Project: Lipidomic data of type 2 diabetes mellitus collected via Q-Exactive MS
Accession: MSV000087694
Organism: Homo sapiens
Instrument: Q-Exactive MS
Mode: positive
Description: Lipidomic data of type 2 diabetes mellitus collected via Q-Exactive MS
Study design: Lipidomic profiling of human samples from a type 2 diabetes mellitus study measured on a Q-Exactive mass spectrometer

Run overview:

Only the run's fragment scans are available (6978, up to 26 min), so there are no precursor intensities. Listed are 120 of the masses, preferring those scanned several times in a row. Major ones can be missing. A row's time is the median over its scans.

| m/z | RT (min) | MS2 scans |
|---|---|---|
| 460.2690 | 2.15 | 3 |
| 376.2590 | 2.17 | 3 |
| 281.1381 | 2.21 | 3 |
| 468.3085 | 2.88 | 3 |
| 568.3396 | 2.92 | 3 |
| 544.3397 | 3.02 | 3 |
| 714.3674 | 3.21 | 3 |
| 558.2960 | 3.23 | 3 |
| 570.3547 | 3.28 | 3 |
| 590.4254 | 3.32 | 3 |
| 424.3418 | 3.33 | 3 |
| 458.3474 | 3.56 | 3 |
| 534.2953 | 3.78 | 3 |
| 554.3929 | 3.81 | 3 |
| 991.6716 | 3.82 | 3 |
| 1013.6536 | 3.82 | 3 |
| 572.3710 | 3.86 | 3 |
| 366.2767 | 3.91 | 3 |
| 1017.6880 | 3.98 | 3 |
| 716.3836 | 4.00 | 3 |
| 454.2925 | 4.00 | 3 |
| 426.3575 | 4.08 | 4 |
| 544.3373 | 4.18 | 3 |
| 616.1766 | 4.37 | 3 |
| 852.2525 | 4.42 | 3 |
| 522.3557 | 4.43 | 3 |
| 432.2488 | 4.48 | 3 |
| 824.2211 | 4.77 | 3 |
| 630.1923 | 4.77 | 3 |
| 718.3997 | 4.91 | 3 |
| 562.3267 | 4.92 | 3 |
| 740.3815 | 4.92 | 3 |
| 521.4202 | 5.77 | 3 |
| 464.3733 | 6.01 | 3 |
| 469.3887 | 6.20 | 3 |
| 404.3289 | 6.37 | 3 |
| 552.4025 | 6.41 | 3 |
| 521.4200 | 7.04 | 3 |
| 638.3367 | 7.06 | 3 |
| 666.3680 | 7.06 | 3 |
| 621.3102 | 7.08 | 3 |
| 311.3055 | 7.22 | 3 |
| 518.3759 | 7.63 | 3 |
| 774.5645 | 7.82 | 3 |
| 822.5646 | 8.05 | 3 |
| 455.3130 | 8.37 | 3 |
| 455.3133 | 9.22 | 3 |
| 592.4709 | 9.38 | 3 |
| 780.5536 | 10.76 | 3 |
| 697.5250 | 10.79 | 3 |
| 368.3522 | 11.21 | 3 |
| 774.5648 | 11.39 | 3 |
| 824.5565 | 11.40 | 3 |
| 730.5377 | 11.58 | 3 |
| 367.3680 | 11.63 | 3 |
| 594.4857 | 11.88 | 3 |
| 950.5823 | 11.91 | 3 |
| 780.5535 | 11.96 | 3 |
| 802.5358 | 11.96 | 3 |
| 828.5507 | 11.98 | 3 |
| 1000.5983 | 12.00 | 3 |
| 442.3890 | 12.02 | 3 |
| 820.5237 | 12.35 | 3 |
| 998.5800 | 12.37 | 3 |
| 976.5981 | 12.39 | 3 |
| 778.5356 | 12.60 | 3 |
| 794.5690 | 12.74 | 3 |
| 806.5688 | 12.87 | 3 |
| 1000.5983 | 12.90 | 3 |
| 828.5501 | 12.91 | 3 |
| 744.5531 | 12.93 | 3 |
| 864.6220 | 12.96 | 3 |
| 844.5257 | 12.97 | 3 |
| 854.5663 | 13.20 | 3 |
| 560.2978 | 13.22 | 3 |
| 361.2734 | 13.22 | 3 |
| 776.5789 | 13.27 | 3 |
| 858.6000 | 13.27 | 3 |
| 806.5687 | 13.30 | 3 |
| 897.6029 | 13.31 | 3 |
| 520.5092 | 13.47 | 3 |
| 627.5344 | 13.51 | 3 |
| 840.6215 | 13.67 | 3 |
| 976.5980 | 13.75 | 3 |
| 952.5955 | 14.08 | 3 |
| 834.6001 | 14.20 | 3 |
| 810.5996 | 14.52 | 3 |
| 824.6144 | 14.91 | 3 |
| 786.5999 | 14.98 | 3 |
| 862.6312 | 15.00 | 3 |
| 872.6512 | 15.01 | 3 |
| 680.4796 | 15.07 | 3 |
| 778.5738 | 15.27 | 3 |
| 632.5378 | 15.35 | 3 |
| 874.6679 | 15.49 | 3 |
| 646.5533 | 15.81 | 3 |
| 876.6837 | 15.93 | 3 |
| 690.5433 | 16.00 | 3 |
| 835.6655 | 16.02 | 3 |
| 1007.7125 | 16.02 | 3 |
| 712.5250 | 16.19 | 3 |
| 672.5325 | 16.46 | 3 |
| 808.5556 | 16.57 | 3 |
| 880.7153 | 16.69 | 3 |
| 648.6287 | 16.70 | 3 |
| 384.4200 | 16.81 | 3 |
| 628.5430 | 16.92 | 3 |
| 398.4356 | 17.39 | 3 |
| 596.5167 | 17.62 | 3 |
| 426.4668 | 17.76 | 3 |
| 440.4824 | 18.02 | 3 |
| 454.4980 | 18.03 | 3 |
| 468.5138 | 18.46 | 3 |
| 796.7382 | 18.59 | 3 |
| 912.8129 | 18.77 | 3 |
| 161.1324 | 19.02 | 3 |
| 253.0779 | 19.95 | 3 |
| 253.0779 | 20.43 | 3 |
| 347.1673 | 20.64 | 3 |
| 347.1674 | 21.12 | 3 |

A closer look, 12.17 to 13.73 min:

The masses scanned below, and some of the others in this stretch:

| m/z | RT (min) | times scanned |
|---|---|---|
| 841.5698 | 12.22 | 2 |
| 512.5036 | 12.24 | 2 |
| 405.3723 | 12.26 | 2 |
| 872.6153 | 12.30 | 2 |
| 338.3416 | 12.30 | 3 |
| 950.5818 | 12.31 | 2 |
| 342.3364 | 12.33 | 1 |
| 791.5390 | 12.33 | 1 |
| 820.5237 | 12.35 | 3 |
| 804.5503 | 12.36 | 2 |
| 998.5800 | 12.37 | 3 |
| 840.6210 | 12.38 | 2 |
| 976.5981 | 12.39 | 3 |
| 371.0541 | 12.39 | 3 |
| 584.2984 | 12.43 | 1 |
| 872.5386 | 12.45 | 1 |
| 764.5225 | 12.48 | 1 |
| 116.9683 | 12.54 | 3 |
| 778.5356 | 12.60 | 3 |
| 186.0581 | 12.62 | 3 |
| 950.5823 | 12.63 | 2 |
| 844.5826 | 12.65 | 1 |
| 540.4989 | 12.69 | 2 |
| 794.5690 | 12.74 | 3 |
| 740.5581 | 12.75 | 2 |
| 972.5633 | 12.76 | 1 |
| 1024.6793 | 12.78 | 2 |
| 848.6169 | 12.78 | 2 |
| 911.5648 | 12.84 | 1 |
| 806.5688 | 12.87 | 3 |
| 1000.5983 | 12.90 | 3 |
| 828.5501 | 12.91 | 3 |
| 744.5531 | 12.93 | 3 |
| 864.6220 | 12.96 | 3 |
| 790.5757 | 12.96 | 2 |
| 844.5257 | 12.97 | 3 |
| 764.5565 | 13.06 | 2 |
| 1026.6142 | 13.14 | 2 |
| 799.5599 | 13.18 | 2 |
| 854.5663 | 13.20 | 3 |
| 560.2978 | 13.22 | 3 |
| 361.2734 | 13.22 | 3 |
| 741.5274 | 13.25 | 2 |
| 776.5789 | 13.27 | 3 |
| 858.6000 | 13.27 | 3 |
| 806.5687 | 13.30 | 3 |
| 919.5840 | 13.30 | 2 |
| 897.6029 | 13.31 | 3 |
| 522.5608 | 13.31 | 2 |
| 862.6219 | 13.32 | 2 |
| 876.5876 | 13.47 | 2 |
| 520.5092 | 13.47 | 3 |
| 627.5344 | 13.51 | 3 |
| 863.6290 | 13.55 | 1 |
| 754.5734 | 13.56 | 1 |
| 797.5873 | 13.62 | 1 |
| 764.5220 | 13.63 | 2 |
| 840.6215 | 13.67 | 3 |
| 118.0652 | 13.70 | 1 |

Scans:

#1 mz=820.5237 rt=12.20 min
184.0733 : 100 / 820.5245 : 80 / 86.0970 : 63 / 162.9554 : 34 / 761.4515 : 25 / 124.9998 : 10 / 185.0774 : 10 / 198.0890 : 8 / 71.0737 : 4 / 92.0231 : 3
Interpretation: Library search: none. Formula: undetermined. Losses from the precursor: C3H9N to 761.4515. Small ions: 86.0970 C5H12N+.

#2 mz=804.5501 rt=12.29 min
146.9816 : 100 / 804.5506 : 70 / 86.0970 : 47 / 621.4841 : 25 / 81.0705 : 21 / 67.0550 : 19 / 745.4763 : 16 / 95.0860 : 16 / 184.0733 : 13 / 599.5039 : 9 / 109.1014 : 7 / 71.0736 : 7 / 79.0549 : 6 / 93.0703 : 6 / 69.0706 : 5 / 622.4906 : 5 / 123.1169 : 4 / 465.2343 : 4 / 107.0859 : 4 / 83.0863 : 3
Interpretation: C44H80NNaO8P+; most likely C44H80NO8P as [M+Na]+. No structure assigned.
Fragment ions: 804.5506 = C44H80NNaO8P+ precursor; 146.9816 = C2H5NaO4P+; 123.1169 = C9H15+; 109.1014 = C8H13+; 95.0860 = C7H11+; 93.0703 = C7H9+; 86.0970 = C5H12N+; 81.0705 = C6H9+; 79.0549 = C6H7+; 69.0706 = C5H9+; 67.0550 = C5H7+

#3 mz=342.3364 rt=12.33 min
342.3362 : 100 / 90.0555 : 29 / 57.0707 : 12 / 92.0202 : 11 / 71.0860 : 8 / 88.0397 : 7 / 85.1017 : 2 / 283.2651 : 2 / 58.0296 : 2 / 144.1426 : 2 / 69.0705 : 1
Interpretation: C21H44NO2+; most likely C21H43NO2 as [M+H]+. No structure assigned.
Fragment ions: 342.3362 = C21H44NO2+ precursor; 90.0555 = C3H8NO2+; 88.0397 = C3H6NO2+; 85.1017 = C6H13+; 71.0860 = C5H11+; 69.0705 = C5H9+; 58.0296 = C2H4NO+; 57.0707 = C4H9+

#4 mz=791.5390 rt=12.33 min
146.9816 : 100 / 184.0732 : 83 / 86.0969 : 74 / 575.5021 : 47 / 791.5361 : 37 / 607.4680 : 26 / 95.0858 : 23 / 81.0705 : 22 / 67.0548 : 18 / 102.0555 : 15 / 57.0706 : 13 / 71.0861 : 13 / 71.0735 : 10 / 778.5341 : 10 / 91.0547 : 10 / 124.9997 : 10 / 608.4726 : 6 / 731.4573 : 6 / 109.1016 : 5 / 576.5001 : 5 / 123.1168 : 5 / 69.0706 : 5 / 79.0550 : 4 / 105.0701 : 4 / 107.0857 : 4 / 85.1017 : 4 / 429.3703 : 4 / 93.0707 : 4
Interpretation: Best ion formula, uncertain: C45H77NO8P+. What was isolated is the M+1 isotope of that ion.

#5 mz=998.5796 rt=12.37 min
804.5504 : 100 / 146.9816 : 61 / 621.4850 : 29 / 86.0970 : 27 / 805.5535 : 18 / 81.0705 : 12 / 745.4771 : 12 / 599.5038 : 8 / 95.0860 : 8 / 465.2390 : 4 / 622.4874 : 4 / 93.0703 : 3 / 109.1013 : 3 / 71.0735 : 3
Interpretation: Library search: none. Formula: undetermined. Small ions: 95.0860 C7H11+, 86.0970 C5H12N+, 81.0705 C6H9+.

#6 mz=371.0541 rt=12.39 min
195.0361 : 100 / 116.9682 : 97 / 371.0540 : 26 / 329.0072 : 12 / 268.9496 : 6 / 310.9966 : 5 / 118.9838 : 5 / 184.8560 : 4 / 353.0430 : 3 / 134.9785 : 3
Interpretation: Likely metal adduct ion.

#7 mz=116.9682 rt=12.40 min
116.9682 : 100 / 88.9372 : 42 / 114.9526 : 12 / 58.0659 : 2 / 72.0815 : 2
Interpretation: Likely inorganic or metal-containing ion.

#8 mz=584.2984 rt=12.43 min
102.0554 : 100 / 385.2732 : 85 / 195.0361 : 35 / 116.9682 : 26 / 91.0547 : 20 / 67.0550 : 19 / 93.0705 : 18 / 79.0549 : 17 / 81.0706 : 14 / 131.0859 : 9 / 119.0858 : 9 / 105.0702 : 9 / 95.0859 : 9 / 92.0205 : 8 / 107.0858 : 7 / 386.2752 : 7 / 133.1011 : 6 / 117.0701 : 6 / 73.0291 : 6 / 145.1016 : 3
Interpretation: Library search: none. Ranked ion formulas (unconfirmed): C29H47NO9P+, score 0.68. Top candidate: [M+H]+ of C29H46NO9P. Under C29H47NO9P+: fragment formulas: 133.1011 C10H13+, 131.0859 C10H11+, 119.0858 C9H11+, 117.0701 C9H9+, 107.0858 C8H11+, 105.0702 C8H9+, 102.0554 C4H8NO2+, 95.0859 C7H11+, 93.0705 C7H9+, 91.0547 C7H7+, 81.0706 C6H9+, 79.0549 C6H7+, 73.0291 C3H5O2+, 67.0550 C5H7+.

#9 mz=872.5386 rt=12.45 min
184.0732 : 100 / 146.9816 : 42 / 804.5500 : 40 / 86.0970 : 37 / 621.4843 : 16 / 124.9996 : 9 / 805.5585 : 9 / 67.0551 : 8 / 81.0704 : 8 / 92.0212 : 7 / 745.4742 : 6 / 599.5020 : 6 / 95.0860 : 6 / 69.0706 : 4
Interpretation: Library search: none. Formula: undetermined. Small ions: 95.0860 C7H11+, 86.0970 C5H12N+, 81.0704 C6H9+.

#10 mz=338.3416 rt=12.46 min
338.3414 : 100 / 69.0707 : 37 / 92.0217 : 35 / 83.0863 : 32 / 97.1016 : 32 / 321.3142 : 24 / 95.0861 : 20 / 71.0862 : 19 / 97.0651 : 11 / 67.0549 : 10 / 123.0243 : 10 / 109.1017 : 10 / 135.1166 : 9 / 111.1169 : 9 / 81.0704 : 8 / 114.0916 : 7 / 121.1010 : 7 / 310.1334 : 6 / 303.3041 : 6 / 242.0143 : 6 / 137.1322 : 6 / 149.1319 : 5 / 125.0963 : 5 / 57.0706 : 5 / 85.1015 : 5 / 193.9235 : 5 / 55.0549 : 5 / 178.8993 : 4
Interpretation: A weak lead: FA 22:1 amide, C22H43NO, [M+H]+.
Fragment ions: 338.3414 = C22H44NO+ precursor; 137.1322 = C10H17+; 135.1166 = C10H15+; 125.0963 = C8H13O+; 121.1010 = C9H13+; 114.0916 = C6H12NO+; 111.1169 = C8H15+; 109.1017 = C8H13+; 97.1016 = C7H13+; 97.0651 = C6H9O+; 95.0861 = C7H11+; 85.1015 = C6H13+; 83.0863 = C6H11+; 81.0704 = C6H9+; 71.0862 = C5H11+; 69.0707 = C5H9+; 67.0549 = C5H7+; 57.0706 = C4H9+; 55.0549 = C4H7+

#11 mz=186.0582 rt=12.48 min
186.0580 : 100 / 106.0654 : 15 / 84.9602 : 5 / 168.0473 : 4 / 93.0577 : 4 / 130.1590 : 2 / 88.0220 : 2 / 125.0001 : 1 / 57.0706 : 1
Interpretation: Best ion formula, uncertain: C8H12NO2S+.
Fragment ions: 186.0580 = C8H12NO2S+ precursor; 168.0473 = C8H10NOS+ (H2O lost); 106.0654 = C7H8N+ (CH4O2S lost); 93.0577 = C6H7N+•; 88.0220 = C3H6NS+ (C5H6O2 lost)

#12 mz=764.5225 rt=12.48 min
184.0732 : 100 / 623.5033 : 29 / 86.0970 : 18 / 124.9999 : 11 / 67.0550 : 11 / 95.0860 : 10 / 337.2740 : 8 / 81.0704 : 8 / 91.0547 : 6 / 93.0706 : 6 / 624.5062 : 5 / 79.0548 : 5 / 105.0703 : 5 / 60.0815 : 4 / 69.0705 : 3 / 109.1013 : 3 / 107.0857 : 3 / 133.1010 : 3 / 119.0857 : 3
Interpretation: The ion is C43H75NO8P+. Likely class: Glycerophospholipids.
Fragment ions: 337.2740 = C21H37O3+; 184.0732 = C5H15NO4P+; 124.9999 = C2H6O4P+; 105.0703 = C8H9+; 95.0860 = C7H11+; 93.0706 = C7H9+; 91.0547 = C7H7+; 86.0970 = C5H12N+; 81.0704 = C6H9+; 79.0548 = C6H7+; 67.0550 = C5H7+; 60.0815 = C3H10N+

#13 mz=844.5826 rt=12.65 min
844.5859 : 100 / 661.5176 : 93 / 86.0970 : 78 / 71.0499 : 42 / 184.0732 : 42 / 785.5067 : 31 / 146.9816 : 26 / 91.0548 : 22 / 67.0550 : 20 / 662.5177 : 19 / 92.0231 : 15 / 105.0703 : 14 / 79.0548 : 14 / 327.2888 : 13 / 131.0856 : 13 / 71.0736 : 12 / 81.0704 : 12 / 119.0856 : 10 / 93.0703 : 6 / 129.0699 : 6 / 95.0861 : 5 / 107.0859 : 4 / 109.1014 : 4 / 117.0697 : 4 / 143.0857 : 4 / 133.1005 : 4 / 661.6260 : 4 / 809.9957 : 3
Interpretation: Best ion formula, uncertain: C47H84NNaO8P+.
Fragment ions: 844.5859 = C47H84NNaO8P+ precursor; 146.9816 = C2H5NaO4P+; 131.0856 = C10H11+; 129.0699 = C10H9+; 119.0856 = C9H11+; 117.0697 = C9H9+; 109.1014 = C8H13+; 107.0859 = C8H11+; 105.0703 = C8H9+; 95.0861 = C7H11+; 93.0703 = C7H9+; 91.0548 = C7H7+; 86.0970 = C5H12N+; 81.0704 = C6H9+; 79.0548 = C6H7+; 71.0499 = C4H7O+; 67.0550 = C5H7+

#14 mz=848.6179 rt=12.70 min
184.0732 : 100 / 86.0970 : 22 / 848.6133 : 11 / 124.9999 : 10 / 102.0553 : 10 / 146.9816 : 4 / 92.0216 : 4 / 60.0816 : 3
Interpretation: C49H87NO8P+; most likely C49H86NO8P as [M+H]+. No structure assigned.
Fragment ions: 848.6133 = C49H87NO8P+ precursor; 184.0732 = C5H15NO4P+; 124.9999 = C2H6O4P+; 102.0553 = C4H8NO2+; 86.0970 = C5H12N+

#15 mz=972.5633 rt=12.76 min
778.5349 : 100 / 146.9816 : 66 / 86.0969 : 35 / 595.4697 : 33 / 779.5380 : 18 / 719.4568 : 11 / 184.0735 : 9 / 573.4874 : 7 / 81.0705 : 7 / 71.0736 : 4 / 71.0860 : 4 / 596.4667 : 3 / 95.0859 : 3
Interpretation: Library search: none. Formula: undetermined. Small ions: 86.0969 C5H12N+, 81.0705 C6H9+.

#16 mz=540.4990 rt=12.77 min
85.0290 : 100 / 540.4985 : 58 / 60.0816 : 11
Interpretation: Lipid: CAR 26:0 (C33H65NO4, [M+H]+).
Fragment ions: 540.4985 = C33H66NO4+ precursor; 85.0290 = C4H5O2+; 60.0816 = C3H10N+

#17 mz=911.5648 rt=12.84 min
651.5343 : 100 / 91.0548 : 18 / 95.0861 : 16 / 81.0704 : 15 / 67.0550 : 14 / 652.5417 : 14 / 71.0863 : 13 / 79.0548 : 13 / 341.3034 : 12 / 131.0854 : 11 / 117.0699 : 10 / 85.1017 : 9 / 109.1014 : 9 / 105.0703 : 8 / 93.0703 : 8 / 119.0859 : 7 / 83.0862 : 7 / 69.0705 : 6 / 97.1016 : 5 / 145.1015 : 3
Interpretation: [M+H]+ of PI 40:6, C49H83O13P.
Fragment ions: 651.5343 = C36H76O7P+; 131.0854 = C10H11+; 119.0859 = C9H11+; 117.0699 = C9H9+; 109.1014 = C8H13+; 105.0703 = C8H9+; 97.1016 = C7H13+; 95.0861 = C7H11+; 93.0703 = C7H9+; 91.0548 = C7H7+; 85.1017 = C6H13+; 83.0862 = C6H11+; 81.0704 = C6H9+; 79.0548 = C6H7+; 71.0863 = C5H11+; 69.0705 = C5H9+; 67.0550 = C5H7+

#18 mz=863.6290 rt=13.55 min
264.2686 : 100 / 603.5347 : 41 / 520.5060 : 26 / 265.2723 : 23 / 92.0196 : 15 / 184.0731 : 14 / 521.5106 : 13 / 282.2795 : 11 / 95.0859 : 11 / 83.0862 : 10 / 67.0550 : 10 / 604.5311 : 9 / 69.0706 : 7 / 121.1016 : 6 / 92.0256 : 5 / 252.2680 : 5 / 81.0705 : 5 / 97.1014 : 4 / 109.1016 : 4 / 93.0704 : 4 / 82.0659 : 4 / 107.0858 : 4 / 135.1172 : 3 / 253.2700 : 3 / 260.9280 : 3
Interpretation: A weak lead: Hex2Cer 34:1;O2, C46H87NO13, [M+H]+. What was isolated is the M+1 isotope of that ion.

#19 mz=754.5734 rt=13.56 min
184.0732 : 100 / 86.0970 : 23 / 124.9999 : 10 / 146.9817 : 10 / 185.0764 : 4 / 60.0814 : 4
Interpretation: Best ion formula, uncertain: C43H81NO7P+.
Fragment ions: 184.0732 = C5H15NO4P+; 124.9999 = C2H6O4P+; 86.0970 = C5H12N+

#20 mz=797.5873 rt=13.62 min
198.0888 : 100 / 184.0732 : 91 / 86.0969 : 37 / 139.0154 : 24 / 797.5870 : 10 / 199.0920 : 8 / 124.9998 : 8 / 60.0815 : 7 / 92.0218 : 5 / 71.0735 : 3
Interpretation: Best ion formula, uncertain: C45H83NO8P+.

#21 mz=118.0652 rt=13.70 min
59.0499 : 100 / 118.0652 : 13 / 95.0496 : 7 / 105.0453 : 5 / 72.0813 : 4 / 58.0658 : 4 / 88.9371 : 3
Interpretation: Best ion formula, uncertain: C8H8N+. This spectrum alone may not be enough to confirm it. Much of the strong signal is not assigned to this ion.

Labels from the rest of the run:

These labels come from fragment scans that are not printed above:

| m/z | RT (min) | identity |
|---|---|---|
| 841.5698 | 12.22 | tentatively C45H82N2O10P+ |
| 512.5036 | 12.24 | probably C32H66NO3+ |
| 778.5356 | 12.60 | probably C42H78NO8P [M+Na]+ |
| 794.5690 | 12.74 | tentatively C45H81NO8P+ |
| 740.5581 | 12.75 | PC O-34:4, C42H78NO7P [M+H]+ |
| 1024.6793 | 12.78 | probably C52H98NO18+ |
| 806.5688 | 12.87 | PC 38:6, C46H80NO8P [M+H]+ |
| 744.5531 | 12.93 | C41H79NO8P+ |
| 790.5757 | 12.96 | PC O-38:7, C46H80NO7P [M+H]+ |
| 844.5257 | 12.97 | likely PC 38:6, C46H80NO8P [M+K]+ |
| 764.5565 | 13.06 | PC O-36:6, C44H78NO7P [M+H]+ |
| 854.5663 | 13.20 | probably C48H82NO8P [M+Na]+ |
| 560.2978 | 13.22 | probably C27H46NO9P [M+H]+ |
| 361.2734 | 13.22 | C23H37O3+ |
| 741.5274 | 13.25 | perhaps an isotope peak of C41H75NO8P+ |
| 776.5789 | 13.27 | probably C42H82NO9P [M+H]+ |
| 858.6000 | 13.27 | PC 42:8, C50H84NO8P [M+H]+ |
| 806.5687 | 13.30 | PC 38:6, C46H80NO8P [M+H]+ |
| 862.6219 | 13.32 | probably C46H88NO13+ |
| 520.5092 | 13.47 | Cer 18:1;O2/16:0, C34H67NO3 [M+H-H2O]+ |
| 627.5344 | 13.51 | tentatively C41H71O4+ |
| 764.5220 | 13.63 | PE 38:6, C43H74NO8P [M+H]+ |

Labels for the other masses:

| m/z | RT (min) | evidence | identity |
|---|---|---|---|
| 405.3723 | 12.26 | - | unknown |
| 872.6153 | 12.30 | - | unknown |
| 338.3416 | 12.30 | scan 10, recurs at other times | tentatively FA 22:1 amide, C22H43NO [M+H]+, usually a lab contaminant (perhaps background, or a peak's tail) |
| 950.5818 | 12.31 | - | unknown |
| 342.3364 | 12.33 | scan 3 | probably C21H43NO2 [M+H]+ |
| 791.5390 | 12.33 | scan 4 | perhaps an isotope peak of C45H77NO8P+ |
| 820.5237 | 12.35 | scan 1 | unknown |
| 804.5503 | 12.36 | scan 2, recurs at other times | probably C44H80NO8P [M+Na]+ (perhaps background, or a peak's tail) |
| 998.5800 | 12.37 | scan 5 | unknown |
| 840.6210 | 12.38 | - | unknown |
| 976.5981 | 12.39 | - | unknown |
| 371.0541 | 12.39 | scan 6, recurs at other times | probably a metal adduct ion (perhaps background, or a peak's tail) |
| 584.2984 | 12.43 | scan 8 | unknown |
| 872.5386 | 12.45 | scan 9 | unknown |
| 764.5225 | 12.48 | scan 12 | C43H75NO8P+ |
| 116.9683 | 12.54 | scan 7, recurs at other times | probably an inorganic or metal-containing ion (perhaps background, or a peak's tail) |
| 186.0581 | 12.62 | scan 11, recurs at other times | tentatively C8H12NO2S+ (perhaps background, or a peak's tail) |
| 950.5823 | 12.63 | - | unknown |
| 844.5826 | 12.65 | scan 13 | tentatively C47H84NNaO8P+ |
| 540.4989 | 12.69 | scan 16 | CAR 26:0, C33H65NO4 [M+H]+ |
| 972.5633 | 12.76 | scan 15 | unknown |
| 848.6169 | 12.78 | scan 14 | probably C49H86NO8P [M+H]+ |
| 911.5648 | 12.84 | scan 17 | PI 40:6, C49H83O13P [M+H]+ |
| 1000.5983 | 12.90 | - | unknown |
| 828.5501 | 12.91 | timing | probably [M+Na]+ of the molecule that gives 806.5688 (PC 38:6) |
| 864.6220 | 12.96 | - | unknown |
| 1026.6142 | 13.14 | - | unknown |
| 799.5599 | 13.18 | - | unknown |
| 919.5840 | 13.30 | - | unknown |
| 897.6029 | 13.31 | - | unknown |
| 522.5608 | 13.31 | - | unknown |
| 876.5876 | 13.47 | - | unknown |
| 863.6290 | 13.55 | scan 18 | perhaps an isotope peak of C46H88NO13+ |
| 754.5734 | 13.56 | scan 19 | tentatively C43H81NO7P+ |
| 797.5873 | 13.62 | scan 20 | perhaps an isotope peak of C45H83NO8P+ |
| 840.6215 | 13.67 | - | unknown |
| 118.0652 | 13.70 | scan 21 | tentatively C8H8N+ (the spectrum may be mixed) |

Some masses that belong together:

- At 12.87 min, 2 masses probably come from one molecule, PC 38:6 (C46H80NO8P): 806.5688 [M+H]+ and 828.5501 [M+Na]+.